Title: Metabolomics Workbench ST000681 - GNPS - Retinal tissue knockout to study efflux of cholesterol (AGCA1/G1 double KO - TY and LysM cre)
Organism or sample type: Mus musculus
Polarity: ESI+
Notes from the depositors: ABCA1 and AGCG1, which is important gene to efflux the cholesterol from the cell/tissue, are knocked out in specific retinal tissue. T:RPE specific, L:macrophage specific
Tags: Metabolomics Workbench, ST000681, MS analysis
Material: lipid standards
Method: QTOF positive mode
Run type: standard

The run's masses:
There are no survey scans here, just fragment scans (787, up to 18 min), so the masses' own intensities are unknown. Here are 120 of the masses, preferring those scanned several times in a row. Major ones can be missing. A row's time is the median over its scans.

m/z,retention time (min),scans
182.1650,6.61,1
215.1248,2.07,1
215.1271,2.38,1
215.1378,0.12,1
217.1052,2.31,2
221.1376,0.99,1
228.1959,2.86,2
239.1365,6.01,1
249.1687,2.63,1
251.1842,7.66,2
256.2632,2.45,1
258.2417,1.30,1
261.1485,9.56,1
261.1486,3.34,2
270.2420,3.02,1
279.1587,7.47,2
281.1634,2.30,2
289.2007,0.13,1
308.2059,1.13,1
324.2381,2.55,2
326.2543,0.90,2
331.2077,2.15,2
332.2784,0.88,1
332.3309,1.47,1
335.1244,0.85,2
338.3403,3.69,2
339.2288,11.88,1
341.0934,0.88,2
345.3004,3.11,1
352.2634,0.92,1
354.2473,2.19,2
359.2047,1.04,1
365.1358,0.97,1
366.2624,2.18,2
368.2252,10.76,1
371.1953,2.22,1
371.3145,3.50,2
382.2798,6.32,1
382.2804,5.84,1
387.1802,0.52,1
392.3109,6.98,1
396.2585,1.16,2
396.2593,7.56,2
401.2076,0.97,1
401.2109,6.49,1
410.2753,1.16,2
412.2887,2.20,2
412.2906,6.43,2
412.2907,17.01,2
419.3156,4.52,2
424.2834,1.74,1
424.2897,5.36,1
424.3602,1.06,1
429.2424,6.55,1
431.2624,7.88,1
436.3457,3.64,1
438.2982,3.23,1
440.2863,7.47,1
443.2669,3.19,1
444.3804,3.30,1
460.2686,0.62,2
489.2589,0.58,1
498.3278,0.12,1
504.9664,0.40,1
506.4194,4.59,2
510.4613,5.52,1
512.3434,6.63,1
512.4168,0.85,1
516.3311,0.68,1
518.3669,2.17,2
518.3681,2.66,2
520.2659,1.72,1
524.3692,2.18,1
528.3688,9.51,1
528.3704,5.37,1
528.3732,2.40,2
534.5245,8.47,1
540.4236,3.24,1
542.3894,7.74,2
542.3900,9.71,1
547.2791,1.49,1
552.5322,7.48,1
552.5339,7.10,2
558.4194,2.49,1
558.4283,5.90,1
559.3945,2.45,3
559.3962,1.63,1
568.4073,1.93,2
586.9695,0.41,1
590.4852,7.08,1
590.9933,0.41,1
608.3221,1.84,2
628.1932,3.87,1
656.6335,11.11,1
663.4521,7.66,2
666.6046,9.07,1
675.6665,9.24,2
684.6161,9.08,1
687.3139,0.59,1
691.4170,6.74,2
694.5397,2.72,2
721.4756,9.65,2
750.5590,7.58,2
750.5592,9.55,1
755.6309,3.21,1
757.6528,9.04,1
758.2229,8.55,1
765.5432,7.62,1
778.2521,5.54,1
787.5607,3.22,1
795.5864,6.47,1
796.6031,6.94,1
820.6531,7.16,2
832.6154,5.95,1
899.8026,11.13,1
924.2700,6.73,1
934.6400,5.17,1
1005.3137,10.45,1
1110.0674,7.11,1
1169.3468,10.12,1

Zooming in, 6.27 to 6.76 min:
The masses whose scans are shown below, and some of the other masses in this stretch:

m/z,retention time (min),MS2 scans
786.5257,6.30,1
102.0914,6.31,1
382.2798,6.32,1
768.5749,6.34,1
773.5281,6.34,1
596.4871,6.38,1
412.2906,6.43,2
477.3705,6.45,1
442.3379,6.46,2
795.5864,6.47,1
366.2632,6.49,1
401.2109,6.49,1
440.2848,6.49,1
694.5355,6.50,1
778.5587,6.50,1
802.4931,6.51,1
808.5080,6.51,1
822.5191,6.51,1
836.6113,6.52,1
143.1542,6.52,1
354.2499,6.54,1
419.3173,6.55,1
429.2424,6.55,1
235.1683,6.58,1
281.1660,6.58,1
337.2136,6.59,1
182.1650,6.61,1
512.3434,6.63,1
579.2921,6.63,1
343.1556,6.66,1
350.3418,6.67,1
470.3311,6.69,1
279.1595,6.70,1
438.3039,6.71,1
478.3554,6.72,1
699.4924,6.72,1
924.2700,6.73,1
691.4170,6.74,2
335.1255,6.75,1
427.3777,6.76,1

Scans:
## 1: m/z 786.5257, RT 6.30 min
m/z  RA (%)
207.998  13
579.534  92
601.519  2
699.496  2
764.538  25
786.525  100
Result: Likely formula C40H78NO10P ([M+Na]+, ion C40H78NNaO10P+). Class: Glycerophospholipids.
Fragment ions:
786.525 C40H78NNaO10P+ precursor
207.998 C3H8NNaO6P+

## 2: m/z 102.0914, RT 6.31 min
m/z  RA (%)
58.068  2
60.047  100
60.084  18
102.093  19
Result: Best ion formula, uncertain: C5H12NO+. Some main peaks are unassigned, so the spectrum may be mixed.

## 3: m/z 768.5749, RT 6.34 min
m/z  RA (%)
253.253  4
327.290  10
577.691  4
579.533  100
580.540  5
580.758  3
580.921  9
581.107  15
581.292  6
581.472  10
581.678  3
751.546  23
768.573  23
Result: phosphatidylglycerol (or its isomer BMP); PG 34:0; C40H79O10P; [M+NH4]+.
Fragment ions:
768.573 C40H83NO10P+ precursor
751.546 C40H80O10P+ loss of NH3
579.533 C37H71O4+
327.290 C20H39O3+

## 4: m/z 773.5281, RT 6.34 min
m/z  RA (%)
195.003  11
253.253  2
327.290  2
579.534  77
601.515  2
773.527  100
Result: Elutes with scan 3, and the two masses fit one molecule, C40H79O10P, as [M+NH4]+ there and [M+Na]+ here. The ion is then C40H79NaO10P+.
Fragment ions:
773.527 C40H79NaO10P+ precursor
195.003 C3H9NaO6P+

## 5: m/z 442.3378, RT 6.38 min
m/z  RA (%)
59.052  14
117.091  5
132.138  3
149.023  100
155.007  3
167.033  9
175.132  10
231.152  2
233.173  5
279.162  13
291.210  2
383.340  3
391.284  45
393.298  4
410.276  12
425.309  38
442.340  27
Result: Best ion formula, uncertain: C21H48NO8+. This scan alone may not settle the call.

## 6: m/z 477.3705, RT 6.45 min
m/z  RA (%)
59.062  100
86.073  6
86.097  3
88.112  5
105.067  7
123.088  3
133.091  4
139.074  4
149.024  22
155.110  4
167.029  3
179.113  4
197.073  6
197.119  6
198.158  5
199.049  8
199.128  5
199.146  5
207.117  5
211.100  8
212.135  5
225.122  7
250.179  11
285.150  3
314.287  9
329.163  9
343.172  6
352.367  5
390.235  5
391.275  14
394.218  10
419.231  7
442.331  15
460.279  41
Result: Losses from the precursor: H2O + NH3 to 442.331. Small ions: 88.112 C5H14N+.

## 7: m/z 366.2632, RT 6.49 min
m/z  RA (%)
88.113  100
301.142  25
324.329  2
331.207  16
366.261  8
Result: Small ions: 88.113 C5H14N+. Candidate ion formulas, none certain: C21H36NO4+, score 0.23.

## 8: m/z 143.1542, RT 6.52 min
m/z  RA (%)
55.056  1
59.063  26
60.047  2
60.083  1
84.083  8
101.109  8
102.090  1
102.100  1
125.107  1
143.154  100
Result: Best ion formula, uncertain: C8H19N2+. Another ion of the same compound would help confirm this.

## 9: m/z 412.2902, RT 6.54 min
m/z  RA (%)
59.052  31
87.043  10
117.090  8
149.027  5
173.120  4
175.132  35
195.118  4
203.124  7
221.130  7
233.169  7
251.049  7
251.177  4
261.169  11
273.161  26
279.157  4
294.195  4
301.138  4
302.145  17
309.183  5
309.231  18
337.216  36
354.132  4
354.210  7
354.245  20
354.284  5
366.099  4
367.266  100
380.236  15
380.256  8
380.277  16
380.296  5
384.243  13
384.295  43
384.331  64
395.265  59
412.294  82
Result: Losses from the precursor: NH3 to 395.265, CO to 384.295, CH3NO to 367.266. Small ions: 87.043 C4H7O2+.

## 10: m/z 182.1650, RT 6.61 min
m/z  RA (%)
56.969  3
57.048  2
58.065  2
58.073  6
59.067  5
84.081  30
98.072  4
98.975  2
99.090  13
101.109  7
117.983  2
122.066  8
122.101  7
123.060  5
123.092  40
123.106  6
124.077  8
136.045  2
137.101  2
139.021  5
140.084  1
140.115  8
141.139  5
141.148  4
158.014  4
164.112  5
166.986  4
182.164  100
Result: Likely formula C10H19N3 ([M+H]+, ion C10H20N3+).
Possible structures for C10H19N3 [M+H]+ (probability):
N-(pyrrolidin-2-ylmethyl)-2,3,4,5-tetrahydropyridin-6-amine, C1CCC(NCC2CCCN2)=NC1: 0.04
1-methyl-4-(2,3,4,5-tetrahydropyridin-6-yl)piperazine, CN1CCN(C2=NCCCC2)CC1: 0.04
CC(C)N1C(=N)N(C)C2CCCC21: 0.03
not listed: 0.89
Fragment ions:
182.164 C10H20N3+ precursor
141.139 C8H17N2+ loss of C2H3N
123.092 C7H11N2+ loss of C3H9N
101.109 C5H13N2+ loss of C5H7N
98.072 C4H8N3+ loss of C6H12
84.081 C5H10N+ loss of C5H10N2
58.065 C3H8N+

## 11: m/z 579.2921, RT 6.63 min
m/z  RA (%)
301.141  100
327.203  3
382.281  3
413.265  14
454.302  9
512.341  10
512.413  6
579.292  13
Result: Best ion formula, uncertain: C32H44NaO8+. This scan alone may not settle the call.

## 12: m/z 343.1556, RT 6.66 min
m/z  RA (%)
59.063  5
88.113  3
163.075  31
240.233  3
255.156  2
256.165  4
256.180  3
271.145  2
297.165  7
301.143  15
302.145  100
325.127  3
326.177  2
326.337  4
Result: Best ion formula, uncertain: C20H23O5+.

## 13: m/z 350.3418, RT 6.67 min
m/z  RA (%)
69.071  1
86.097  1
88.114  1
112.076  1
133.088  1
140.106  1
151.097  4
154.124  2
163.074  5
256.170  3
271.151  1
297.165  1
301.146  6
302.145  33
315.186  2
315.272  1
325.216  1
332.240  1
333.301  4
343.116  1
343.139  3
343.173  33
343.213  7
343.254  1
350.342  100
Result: Best ion formula, uncertain: C23H44NO+. This spectrum alone may not be enough to confirm it.

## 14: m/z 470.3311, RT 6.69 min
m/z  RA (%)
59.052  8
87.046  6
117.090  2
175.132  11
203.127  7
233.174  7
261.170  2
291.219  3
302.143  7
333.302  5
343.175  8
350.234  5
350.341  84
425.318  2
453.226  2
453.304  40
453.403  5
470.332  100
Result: Losses from the precursor: NH3 to 453.304. Candidate ion formulas, none certain: C26H48NO4S+, score 0.49.

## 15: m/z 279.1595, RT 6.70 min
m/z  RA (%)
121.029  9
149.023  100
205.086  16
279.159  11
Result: [M+H]+ of C16H22O4; a weak lead is Dibutyl phthalate, CCCCOC(=O)c1ccccc1C(=O)OCCCC or something close to it. Class: Benzene and substituted derivatives.
Fragment ions:
279.159 C16H23O4+ precursor
205.086 C12H13O3+ loss of C4H10O
149.023 C8H5O3+
121.029 C7H5O2+

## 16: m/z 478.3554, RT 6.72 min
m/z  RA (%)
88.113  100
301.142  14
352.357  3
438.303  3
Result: Small ions: 88.113 C5H14N+. Candidate ion formulas, none certain: C28H48NO5+, score 0.16.

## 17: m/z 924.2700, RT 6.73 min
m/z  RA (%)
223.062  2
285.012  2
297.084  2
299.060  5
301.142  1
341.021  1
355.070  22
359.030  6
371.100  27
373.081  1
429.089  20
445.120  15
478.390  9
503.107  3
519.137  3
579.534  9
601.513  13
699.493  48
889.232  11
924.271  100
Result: Likely siloxane background ion. This scan alone may not settle the call.

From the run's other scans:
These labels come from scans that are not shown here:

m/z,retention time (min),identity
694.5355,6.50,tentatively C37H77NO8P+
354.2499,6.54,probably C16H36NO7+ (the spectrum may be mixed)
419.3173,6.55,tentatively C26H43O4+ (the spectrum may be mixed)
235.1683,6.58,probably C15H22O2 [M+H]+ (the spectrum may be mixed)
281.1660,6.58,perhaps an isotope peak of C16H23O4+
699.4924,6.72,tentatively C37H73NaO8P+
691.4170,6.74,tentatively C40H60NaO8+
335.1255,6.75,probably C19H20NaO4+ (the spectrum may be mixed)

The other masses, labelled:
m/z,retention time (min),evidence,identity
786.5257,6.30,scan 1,probably C40H78NO10P [M+Na]+
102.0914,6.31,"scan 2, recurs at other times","tentatively C5H12NO+ (the spectrum may be mixed) (perhaps background, or a peak's tail)"
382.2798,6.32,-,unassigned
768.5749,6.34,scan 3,"PG 34:0 or its isomer BMP, C40H79O10P [M+NH4]+"
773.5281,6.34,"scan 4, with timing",probably [M+Na]+ of the molecule that gives 768.5749 (PG 34:0 or its isomer BMP)
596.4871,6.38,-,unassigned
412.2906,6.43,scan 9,unassigned
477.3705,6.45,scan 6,unassigned
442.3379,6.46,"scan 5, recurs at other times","tentatively C21H48NO8+ (perhaps background, or a peak's tail)"
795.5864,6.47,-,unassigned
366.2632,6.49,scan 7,unassigned
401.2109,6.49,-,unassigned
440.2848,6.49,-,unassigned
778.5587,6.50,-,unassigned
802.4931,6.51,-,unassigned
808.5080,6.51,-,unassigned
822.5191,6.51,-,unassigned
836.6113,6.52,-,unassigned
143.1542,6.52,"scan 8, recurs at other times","tentatively C8H19N2+ (perhaps background, or a peak's tail)"
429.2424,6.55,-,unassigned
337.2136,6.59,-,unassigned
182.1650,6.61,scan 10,probably C10H19N3 [M+H]+
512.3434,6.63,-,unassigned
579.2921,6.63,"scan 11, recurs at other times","tentatively C32H44NaO8+ (perhaps background, or a peak's tail)"
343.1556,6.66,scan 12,tentatively C20H23O5+
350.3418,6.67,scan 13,tentatively C23H44NO+
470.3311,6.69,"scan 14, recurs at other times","unassigned (perhaps background, or a peak's tail)"
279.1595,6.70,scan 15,"tentatively Dibutyl phthalate or an isomer, C16H22O4 [M+H]+, usually a lab contaminant"
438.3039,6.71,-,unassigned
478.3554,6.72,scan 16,unassigned
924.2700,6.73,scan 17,probably a siloxane background ion
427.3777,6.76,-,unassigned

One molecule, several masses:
- At 6.34 min, 2 masses probably come from one molecule, PG 34:0 or its isomer BMP (C40H79O10P): 768.5749 [M+NH4]+ and 773.5281 [M+Na]+.